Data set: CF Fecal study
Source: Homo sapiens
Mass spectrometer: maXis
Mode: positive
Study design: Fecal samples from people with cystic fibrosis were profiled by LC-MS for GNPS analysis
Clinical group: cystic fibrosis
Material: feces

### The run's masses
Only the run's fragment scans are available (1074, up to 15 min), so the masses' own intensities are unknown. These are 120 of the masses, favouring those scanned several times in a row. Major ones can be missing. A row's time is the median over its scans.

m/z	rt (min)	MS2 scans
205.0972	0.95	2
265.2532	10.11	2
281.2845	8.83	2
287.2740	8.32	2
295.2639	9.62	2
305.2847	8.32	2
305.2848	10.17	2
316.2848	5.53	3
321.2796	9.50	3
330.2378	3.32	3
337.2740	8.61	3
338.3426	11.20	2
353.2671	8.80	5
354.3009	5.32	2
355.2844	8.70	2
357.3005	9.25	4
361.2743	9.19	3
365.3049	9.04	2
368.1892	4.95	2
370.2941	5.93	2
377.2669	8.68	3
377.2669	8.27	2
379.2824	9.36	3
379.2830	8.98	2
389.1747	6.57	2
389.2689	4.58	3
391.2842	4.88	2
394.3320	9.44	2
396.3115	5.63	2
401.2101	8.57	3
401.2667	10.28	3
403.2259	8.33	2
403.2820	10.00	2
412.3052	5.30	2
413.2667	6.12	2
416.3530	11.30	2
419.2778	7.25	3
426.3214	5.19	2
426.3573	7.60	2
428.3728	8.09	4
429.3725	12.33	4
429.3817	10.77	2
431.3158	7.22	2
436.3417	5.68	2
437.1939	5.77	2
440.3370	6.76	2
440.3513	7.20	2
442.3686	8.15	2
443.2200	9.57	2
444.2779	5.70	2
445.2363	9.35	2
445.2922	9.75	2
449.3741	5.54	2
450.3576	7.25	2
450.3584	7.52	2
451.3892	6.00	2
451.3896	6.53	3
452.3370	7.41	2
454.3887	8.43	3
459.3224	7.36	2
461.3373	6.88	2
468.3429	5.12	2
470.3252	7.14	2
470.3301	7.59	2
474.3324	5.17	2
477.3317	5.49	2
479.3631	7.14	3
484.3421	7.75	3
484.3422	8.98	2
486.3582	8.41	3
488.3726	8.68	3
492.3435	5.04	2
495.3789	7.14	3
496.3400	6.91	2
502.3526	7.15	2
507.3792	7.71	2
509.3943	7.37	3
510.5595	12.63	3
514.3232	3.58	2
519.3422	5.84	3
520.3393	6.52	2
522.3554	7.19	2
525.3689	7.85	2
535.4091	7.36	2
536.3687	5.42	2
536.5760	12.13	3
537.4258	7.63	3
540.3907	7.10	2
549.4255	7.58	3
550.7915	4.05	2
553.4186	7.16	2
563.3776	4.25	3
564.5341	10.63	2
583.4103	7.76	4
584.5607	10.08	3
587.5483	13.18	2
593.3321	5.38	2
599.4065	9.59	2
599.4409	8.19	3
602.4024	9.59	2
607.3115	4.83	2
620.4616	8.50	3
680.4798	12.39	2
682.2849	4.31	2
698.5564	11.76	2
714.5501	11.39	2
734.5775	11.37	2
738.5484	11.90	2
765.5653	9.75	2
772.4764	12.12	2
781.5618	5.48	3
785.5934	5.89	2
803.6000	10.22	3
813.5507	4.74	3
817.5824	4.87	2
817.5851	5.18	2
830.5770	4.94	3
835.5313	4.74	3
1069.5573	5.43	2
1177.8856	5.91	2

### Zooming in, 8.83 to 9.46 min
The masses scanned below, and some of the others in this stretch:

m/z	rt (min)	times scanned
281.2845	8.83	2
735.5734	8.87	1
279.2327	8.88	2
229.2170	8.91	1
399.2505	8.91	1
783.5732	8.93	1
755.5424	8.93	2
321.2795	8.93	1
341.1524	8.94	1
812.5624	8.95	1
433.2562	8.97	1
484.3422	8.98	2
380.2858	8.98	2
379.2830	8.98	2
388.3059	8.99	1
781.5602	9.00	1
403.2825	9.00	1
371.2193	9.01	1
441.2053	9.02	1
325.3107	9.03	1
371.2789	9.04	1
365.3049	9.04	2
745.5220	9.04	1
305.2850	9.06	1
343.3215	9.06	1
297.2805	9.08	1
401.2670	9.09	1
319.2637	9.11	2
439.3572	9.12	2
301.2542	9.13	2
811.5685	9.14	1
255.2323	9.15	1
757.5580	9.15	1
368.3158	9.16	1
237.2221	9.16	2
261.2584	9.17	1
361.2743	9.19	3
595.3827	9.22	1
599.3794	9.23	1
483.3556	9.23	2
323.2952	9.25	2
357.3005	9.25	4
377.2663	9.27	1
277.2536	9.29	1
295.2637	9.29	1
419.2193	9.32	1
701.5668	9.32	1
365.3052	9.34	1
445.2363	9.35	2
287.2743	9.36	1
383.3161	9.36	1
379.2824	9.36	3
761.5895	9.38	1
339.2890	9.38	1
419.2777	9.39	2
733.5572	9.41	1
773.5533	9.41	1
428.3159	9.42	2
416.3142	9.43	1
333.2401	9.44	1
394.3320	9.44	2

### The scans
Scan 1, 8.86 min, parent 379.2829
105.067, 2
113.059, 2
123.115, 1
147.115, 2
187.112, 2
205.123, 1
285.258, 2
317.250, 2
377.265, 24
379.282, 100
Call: Best ion formula, uncertain: C23H39O4+. A better scan would help confirm this.

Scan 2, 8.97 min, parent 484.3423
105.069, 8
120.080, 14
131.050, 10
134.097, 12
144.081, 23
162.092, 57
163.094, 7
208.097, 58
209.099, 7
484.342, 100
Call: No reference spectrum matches. No formula scored well. By mass alone: 144.081 C10H10N+, 120.080 C8H10N+, 105.069 C8H9+. Commonly read as 120.080 (phenylalanine immonium), though other structures fit.

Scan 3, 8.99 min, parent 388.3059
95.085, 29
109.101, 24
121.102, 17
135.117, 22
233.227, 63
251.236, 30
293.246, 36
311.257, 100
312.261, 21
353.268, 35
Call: [M+NH4]+ of C21H38O5; a weak lead is 1,4r-diacetoxy-2r-hydroxy-n-heptadeca-16-ene, C=CCCCCCCCCCCCC(CC(O)COC(C)=O)OC(C)=O or something close to it. Class: Fatty Acyls.
Peaks:
m/z 95.085 C7H11+
m/z 109.101 C8H13+
m/z 121.102 C9H13+
m/z 135.117 C10H15+
m/z 251.236 C17H31O+
m/z 293.246 C19H33O2+
m/z 311.257 C19H35O3+ (C2H7NO2 lost)
m/z 353.268 C21H37O4+ (H2O + NH3 lost)
Structure candidates for C21H38O5 [M+NH4]+, most likely first:
1,4r-diacetoxy-2r-hydroxy-n-heptadeca-16-ene, C=CCCCCCCCCCCCC(CC(O)COC(C)=O)OC(C)=O 30%
[(2R,4R)-2-acetyloxy-1-hydroxyheptadec-16-en-4-yl] acetate, C=CCCCCCCCCCCCC(CC(CO)OC(C)=O)OC(C)=O 12%
(9-acetyloxy-17-oxoheptadecan-8-yl) acetate, CCCCCCCC(OC(C)=O)C(CCCCCCCC=O)OC(C)=O 6%
1,2r-diacetoxy-4r-hydroxy-n-heptadeca-16-ene, C=CCCCCCCCCCCCC(O)CC(COC(C)=O)OC(C)=O 5%
not listed 47%

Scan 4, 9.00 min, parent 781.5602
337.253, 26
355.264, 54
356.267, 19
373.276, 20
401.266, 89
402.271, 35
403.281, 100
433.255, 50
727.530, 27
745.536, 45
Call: The ion is C48H77O8+. A better scan would help confirm this.

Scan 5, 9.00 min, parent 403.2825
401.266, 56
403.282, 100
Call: Best ion formula, uncertain: C23H40NaO4+. This ion alone may not settle the call.

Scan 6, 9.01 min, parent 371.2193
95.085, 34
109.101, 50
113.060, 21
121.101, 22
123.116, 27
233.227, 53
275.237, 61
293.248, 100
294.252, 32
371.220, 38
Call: Best ion formula, uncertain: C21H32NaO4+.
Peaks:
m/z 95.085 C7H11+
m/z 109.101 C8H13+
m/z 113.060 C6H9O2+
m/z 121.101 C9H13+
m/z 123.116 C9H15+
m/z 233.227 C17H29+
m/z 275.237 C19H31O+ (C2HNaO3 lost)
m/z 371.220 C21H32NaO4+ precursor

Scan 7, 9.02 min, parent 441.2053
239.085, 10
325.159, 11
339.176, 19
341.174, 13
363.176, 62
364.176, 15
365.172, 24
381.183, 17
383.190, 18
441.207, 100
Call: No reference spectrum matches. Ranked ion formulas (unconfirmed): C24H30ClN4O2+, score 0.34. Losses from the precursor: C2H4O2 to 381.183.

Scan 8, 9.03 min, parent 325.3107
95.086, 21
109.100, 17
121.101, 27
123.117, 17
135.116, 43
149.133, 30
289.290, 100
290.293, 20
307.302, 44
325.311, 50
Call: The ion is C21H41O2+.
Peaks:
m/z 95.086 C7H11+
m/z 121.101 C9H13+
m/z 123.117 C9H15+
m/z 135.116 C10H15+
m/z 149.133 C11H17+
m/z 289.290 C21H37+ (2 H2O lost)
m/z 325.311 C21H41O2+ precursor

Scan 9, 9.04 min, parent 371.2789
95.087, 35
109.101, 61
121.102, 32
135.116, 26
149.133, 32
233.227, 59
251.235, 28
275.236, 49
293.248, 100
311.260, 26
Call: Appears at about the same time as scan 3, and the two masses fit one molecule, C21H38O5, as [M+NH4]+ there and [M+H]+ here. The ion is then C21H39O5+.
Peaks:
m/z 109.101 C8H13+
m/z 135.116 C10H15+
m/z 149.133 C11H17+
m/z 233.227 C17H29+
m/z 275.236 C19H31O+
m/z 293.248 C19H33O2+ (C2H6O3 lost)

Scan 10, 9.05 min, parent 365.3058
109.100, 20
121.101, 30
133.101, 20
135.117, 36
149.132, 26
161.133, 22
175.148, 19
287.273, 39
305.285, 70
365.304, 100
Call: The ion is C23H41O3+.
Peaks:
m/z 109.100 C8H13+
m/z 121.101 C9H13+
m/z 133.101 C10H13+
m/z 135.117 C10H15+
m/z 149.132 C11H17+
m/z 161.133 C12H17+
m/z 175.148 C13H19+
m/z 287.273 C21H35+ (C2H6O3 lost)
m/z 305.285 C21H37O+ (C2H4O2 lost)

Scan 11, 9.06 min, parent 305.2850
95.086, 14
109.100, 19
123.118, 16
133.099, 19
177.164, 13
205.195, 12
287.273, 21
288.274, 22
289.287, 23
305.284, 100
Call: The ion is C21H37O+.
Peaks:
m/z 95.086 C7H11+
m/z 109.100 C8H13+
m/z 177.164 C13H21+
m/z 205.195 C15H25+
m/z 287.273 C21H35+ (H2O lost)
m/z 305.284 C21H37O+ precursor
Structure candidates for C21H36O [M+H]+, most likely first:
henicosa-6,9,12-trien-2-one, CCCCCCCCC=CCC=CCC=CCCCC(C)=O 8%
CC(=O)C1(C)CCCC2(C)C3CCC(C(C)C)CC3CCC12 3%
not listed 89%

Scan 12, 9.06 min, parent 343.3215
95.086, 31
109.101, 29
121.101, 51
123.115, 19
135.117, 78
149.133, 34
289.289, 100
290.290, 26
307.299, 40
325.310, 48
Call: C21H43O3+; most likely C21H42O3 as [M+H]+. No structure assigned. Class: Fatty Acyls.
Peaks:
m/z 95.086 C7H11+
m/z 109.101 C8H13+
m/z 121.101 C9H13+
m/z 135.117 C10H15+
m/z 149.133 C11H17+
m/z 289.289 C21H37+ (3 H2O lost)
m/z 307.299 C21H39O+ (2 H2O lost)
m/z 325.310 C21H41O2+ (H2O lost)

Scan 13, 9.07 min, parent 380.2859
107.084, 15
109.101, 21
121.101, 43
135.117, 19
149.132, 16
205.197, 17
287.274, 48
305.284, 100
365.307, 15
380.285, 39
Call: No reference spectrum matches. No formula scored well. By mass alone: 149.132 C11H17+, 135.117 C10H15+, 121.101 C9H13+, 109.101 C8H13+.

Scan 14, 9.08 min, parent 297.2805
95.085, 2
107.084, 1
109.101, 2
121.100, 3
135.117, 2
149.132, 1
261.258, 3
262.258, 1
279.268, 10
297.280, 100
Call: A weak lead: FA 18:1 methyl ester, C19H36O2, [M+H]+. A better scan would help confirm this.
Peaks:
m/z 95.085 C7H11+
m/z 109.101 C8H13+
m/z 135.117 C10H15+
m/z 149.132 C11H17+
m/z 261.258 C19H33+ (2 H2O lost)
m/z 279.268 C19H35O+ (H2O lost)
m/z 297.280 C19H37O2+ precursor

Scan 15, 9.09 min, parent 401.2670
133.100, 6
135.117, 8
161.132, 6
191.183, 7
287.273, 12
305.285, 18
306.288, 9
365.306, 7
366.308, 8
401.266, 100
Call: Best ion formula, uncertain: C23H38NaO4+. This ion alone may not settle the call.

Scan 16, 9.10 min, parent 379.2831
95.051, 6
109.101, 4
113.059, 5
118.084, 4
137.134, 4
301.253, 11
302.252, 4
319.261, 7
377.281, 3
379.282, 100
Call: Best ion formula, uncertain: C21H40NaO4+. A better scan would help confirm this.
Peaks:
m/z 109.101 C8H13+
m/z 113.059 C6H9O2+
m/z 301.253 C21H33O+
m/z 319.261 C19H36NaO2+ (C2H4O2 lost)
m/z 379.282 C21H40NaO4+ precursor

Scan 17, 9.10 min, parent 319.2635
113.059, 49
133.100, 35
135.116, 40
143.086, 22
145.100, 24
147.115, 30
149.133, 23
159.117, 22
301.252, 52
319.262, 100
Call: Comes out with scan 14, and together they fit one molecule, C19H36O2, as [M+H]+ there and [M+Na]+ here. Going by this scan only: The ion is C21H35O2+. A better scan would help confirm this.
Peaks:
m/z 113.059 C6H9O2+
m/z 133.100 C10H13+
m/z 135.116 C10H15+
m/z 143.086 C11H11+
m/z 145.100 C11H13+
m/z 149.133 C11H17+
m/z 159.117 C12H15+
m/z 301.252 C21H33O+ (H2O lost)
m/z 319.262 C21H35O2+ precursor

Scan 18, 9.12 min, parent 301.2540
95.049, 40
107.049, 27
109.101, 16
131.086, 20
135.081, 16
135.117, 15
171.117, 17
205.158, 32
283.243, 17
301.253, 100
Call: The ion is C21H33O+.
Peaks:
m/z 95.049 C6H7O+
m/z 107.049 C7H7O+
m/z 109.101 C8H13+
m/z 131.086 C10H11+
m/z 135.081 C9H11O+
m/z 135.117 C10H15+
m/z 171.117 C13H15+
m/z 205.158 C14H21O+ (C7H12 lost)
m/z 283.243 C21H31+ (H2O lost)
m/z 301.253 C21H33O+ precursor

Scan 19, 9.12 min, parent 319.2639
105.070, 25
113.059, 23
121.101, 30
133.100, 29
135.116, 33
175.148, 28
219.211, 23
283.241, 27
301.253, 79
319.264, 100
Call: Elutes with scan 14, and the two masses fit one molecule, C19H36O2, as [M+H]+ there and [M+Na]+ here. Going by this scan only: The ion is C21H35O2+.
Peaks:
m/z 105.070 C8H9+
m/z 113.059 C6H9O2+
m/z 121.101 C9H13+
m/z 133.100 C10H13+
m/z 135.116 C10H15+
m/z 175.148 C13H19+
m/z 219.211 C16H27+
m/z 283.241 C21H31+ (2 H2O lost)
m/z 301.253 C21H33O+ (H2O lost)
m/z 319.264 C21H35O2+ precursor

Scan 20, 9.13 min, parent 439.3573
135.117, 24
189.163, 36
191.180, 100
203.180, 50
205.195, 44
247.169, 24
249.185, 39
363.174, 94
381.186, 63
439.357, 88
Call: The ion is C30H47O2+. Class: Prenol lipids.
Peaks:
m/z 135.117 C10H15+
m/z 189.163 C14H21+
m/z 191.180 C14H23+
m/z 203.180 C15H23+
m/z 205.195 C15H25+
m/z 247.169 C16H23O2+
m/z 249.185 C16H25O2+
m/z 439.357 C30H47O2+ precursor
Structure candidates for C30H48O3 [M+H-H2O]+, most likely first:
Ursolic acid (Malol), CC1CC(C(=O)O)C2CCC3(C)C(=CCC4C5(C)CCC(O)C(C)(C)C5CCC43C)C2C1C 7%
Maprounic acid b805169k075, CC1CCC2(C)CCC3(C)C(=CCC4C5(C)CCC(O)C(C)(C)C5CCC43C)C2C1C(=O)O 6%
Dulcioic acid, CC1C(C(=O)O)CCC2(C)CCC3(C)C(=CCC4C5(C)CCC(O)C(C)(C)C5CCC43C)C12 6%
not listed 81%

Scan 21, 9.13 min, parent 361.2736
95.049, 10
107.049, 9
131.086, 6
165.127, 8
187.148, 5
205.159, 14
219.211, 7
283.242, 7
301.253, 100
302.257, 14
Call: The ion is C23H37O3+.
Peaks:
m/z 95.049 C6H7O+
m/z 107.049 C7H7O+
m/z 131.086 C10H11+
m/z 165.127 C11H17O+
m/z 187.148 C14H19+
m/z 205.159 C14H21O+
m/z 219.211 C16H27+
m/z 283.242 C21H31+ (C2H6O3 lost)
m/z 301.253 C21H33O+ (C2H4O2 lost)

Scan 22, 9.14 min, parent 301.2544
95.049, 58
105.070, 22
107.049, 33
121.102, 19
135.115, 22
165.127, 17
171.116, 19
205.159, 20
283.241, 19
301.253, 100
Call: The ion is C21H33O+.
Peaks:
m/z 95.049 C6H7O+
m/z 105.070 C8H9+
m/z 107.049 C7H7O+
m/z 121.102 C9H13+
m/z 165.127 C11H17O+
m/z 171.116 C13H15+
m/z 205.159 C14H21O+ (C7H12 lost)
m/z 283.241 C21H31+ (H2O lost)
m/z 301.253 C21H33O+ precursor
Structure candidates for C21H32O [M+H]+, most likely first:
2-[(1E,8Z,11Z)-heptadeca-1,8,11-trienyl]furan, CCCCCC=CCC=CCCCCCC=Cc1ccco1 10%
not listed 90%

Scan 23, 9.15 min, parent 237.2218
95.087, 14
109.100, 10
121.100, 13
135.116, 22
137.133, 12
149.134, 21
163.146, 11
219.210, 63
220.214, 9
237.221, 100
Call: The ion is C16H29O+. This ion alone may not settle the call.
Peaks:
m/z 121.100 C9H13+
m/z 135.116 C10H15+
m/z 137.133 C10H17+
m/z 219.210 C16H27+ (H2O lost)
m/z 237.221 C16H29O+ precursor

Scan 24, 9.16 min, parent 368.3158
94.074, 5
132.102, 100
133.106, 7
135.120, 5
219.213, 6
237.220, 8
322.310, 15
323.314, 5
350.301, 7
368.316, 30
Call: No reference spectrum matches. Ranked ion formulas (unconfirmed): C22H42NO3+, score 0.76. The first would be C22H41NO3 as [M+H]+. Assuming C22H42NO3+: assigned ions: 322.310 C21H40NO+, 132.102 C6H14NO2+. Losses from the precursor: CH2O2 to 322.310.

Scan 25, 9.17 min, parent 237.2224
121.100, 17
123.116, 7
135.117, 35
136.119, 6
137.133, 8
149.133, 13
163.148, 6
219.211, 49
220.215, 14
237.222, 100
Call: The ion is C16H29O+. This ion alone may not settle the call.
Peaks:
m/z 121.100 C9H13+
m/z 123.116 C9H15+
m/z 135.117 C10H15+
m/z 149.133 C11H17+ (C5H12O lost)
m/z 163.148 C12H19+ (C4H10O lost)
m/z 219.211 C16H27+ (H2O lost)
m/z 237.222 C16H29O+ precursor

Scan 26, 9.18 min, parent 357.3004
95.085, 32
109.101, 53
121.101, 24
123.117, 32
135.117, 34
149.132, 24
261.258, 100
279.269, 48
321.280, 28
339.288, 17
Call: Level 3: related to the [M+H]+ ion of Avocadene 1-acetate, C=CCCCCCCCCCCCC(O)CC(O)COC(C)=O, with +C2H4 (+28.0313 Da). Likely C21H40O4, observed as [M+H]+. Probably C2H4 more (chain two carbons longer, or two methyls); the site is not known. The link is tentative.
Peaks:
m/z 95.085 C7H11+
m/z 109.101 C8H13+
m/z 121.101 C9H13+
m/z 123.117 C9H15+
m/z 135.117 C10H15+
m/z 149.132 C11H17+
m/z 261.258 C19H33+
m/z 279.269 C19H35O+ (C2H6O3 lost)
m/z 321.280 C21H37O2+ (2 H2O lost)
m/z 339.288 C21H39O3+ (H2O lost)

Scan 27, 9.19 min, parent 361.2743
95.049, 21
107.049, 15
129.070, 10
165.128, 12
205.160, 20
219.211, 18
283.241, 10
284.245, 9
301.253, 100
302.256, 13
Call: The ion is C23H37O3+.
Peaks:
m/z 95.049 C6H7O+
m/z 107.049 C7H7O+
m/z 129.070 C10H9+
m/z 165.128 C11H17O+
m/z 219.211 C16H27+
m/z 283.241 C21H31+ (C2H6O3 lost)
m/z 301.253 C21H33O+ (C2H4O2 lost)

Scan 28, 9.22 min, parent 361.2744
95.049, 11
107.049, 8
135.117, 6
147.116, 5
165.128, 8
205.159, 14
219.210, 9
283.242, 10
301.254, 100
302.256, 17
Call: The ion is C23H37O3+.
Peaks:
m/z 95.049 C6H7O+
m/z 107.049 C7H7O+
m/z 135.117 C10H15+
m/z 147.116 C11H15+
m/z 165.128 C11H17O+
m/z 205.159 C14H21O+
m/z 219.210 C16H27+
m/z 283.242 C21H31+ (C2H6O3 lost)
m/z 301.254 C21H33O+ (C2H4O2 lost)

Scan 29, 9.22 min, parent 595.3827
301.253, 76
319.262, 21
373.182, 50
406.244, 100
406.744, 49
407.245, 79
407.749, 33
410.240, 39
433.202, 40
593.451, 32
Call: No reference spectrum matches. No formula scored well.

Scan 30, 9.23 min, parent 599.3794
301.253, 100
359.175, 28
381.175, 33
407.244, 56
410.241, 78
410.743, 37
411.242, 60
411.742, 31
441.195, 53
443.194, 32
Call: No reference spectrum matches. No formula scored well.

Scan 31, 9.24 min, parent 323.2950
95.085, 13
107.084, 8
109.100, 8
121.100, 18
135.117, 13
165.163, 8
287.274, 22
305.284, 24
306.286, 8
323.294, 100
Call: The ion is C21H39O2+.
Peaks:
m/z 95.085 C7H11+
m/z 121.100 C9H13+
m/z 135.117 C10H15+
m/z 165.163 C12H21+
m/z 287.274 C21H35+ (2 H2O lost)
m/z 305.284 C21H37O+ (H2O lost)
m/z 323.294 C21H39O2+ precursor

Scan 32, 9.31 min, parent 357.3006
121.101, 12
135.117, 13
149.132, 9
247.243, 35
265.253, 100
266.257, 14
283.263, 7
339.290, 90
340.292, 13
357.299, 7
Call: [M+H]+ of MG 18:1, C21H40O4; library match, given at the level the spectrum supports. Compound class: monoacylglycerol.
Peaks:
m/z 121.101 C9H13+
m/z 135.117 C10H15+
m/z 149.132 C11H17+
m/z 247.243 C18H31+
m/z 265.253 C18H33O+ (C3H8O3 lost)
m/z 283.263 C18H35O2+ (C3H6O2 lost)
m/z 339.290 C21H39O3+ (H2O lost)
m/z 357.299 C21H41O4+ precursor

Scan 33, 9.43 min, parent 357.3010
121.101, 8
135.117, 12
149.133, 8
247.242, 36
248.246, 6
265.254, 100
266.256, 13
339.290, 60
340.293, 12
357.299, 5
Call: Tentative: MG 18:1 (C21H40O4, [M+H]+). Class: monoacylglycerol.
Peaks:
m/z 121.101 C9H13+
m/z 135.117 C10H15+
m/z 149.133 C11H17+
m/z 247.242 C18H31+
m/z 265.254 C18H33O+ (C3H8O3 lost)
m/z 339.290 C21H39O3+ (H2O lost)
m/z 357.299 C21H41O4+ precursor

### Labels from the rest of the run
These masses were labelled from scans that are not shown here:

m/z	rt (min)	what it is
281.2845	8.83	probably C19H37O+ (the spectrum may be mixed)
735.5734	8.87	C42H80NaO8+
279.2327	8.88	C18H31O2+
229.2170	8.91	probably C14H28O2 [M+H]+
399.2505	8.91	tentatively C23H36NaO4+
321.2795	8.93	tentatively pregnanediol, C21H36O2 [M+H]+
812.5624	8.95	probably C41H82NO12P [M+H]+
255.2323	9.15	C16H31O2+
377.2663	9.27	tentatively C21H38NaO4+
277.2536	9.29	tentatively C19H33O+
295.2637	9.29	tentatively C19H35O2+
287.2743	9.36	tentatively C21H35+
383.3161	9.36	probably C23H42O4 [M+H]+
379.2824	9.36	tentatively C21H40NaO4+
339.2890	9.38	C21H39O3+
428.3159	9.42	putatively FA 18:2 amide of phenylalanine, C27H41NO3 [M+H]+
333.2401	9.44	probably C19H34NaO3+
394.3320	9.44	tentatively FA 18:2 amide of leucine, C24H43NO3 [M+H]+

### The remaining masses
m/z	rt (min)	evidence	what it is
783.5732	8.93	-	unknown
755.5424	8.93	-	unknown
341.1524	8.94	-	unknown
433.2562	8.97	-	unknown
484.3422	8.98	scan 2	unknown
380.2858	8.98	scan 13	unknown
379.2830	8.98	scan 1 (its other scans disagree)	tentatively C23H39O4+
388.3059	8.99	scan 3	tentatively 1,4r-diacetoxy-2r-hydroxy-n-heptadeca-16-ene or an isomer, C21H38O5 [M+NH4]+
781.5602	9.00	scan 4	probably C48H77O8+
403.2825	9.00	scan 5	tentatively C23H40NaO4+
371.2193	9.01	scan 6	tentatively C21H32NaO4+
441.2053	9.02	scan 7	unknown
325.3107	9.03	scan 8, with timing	probably [M+H-H2O]+ of the molecule that gives 343.3215 (C21H42O3)
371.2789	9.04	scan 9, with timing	probably [M+H]+ of the molecule that gives 388.3059 (tentatively 1,4r-diacetoxy-2r-hydroxy-n-heptadeca-16-ene or an isomer)
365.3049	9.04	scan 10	C23H41O3+
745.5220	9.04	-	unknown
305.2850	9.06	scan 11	C21H37O+
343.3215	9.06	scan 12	probably C21H42O3 [M+H]+
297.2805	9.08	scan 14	tentatively FA 18:1 methyl ester, C19H36O2 [M+H]+
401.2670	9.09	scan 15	tentatively C23H38NaO4+
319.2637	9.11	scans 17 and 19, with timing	probably C21H35O2+, though it may just be [M+Na]+ of the molecule that gives 297.2805 (tentatively FA 18:1 methyl ester)
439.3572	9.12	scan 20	C30H47O2+
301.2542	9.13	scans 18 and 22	C21H33O+
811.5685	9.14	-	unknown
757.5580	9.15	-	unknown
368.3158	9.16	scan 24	unknown
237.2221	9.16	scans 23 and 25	probably C16H29O+
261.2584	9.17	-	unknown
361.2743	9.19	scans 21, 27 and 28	C23H37O3+
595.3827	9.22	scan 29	unknown
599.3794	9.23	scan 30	unknown
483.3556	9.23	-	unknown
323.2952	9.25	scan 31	C21H39O2+
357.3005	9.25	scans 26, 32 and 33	putatively MG 18:1, C21H40O4 [M+H]+
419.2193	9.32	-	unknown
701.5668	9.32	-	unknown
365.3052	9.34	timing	probably [M+H-H2O]+ of the molecule that gives 383.3161 (C23H42O4)
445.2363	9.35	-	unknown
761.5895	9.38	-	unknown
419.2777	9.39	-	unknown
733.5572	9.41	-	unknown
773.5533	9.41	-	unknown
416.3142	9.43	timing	probably [M+Na]+ of the molecule that gives 394.3320 (tentatively FA 18:2 amide of leucine)

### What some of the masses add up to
- At 8.99 min, 2 masses probably come from one molecule, tentatively 1,4r-diacetoxy-2r-hydroxy-n-heptadeca-16-ene or an isomer (C21H38O5): 388.3059 [M+NH4]+ and 371.2789 [M+H]+.
- At 9.06 min, 2 masses probably come from one molecule, C21H42O3: 343.3215 [M+H]+ and 325.3107 [M+H-H2O]+.
- At 9.36 min, 2 masses probably come from one molecule, C23H42O4: 383.3161 [M+H]+ and 365.3052 [M+H-H2O]+.
- At 9.44 min, 2 masses probably come from one molecule, tentatively FA 18:2 amide of leucine (C24H43NO3): 394.3320 [M+H]+ and 416.3142 [M+Na]+.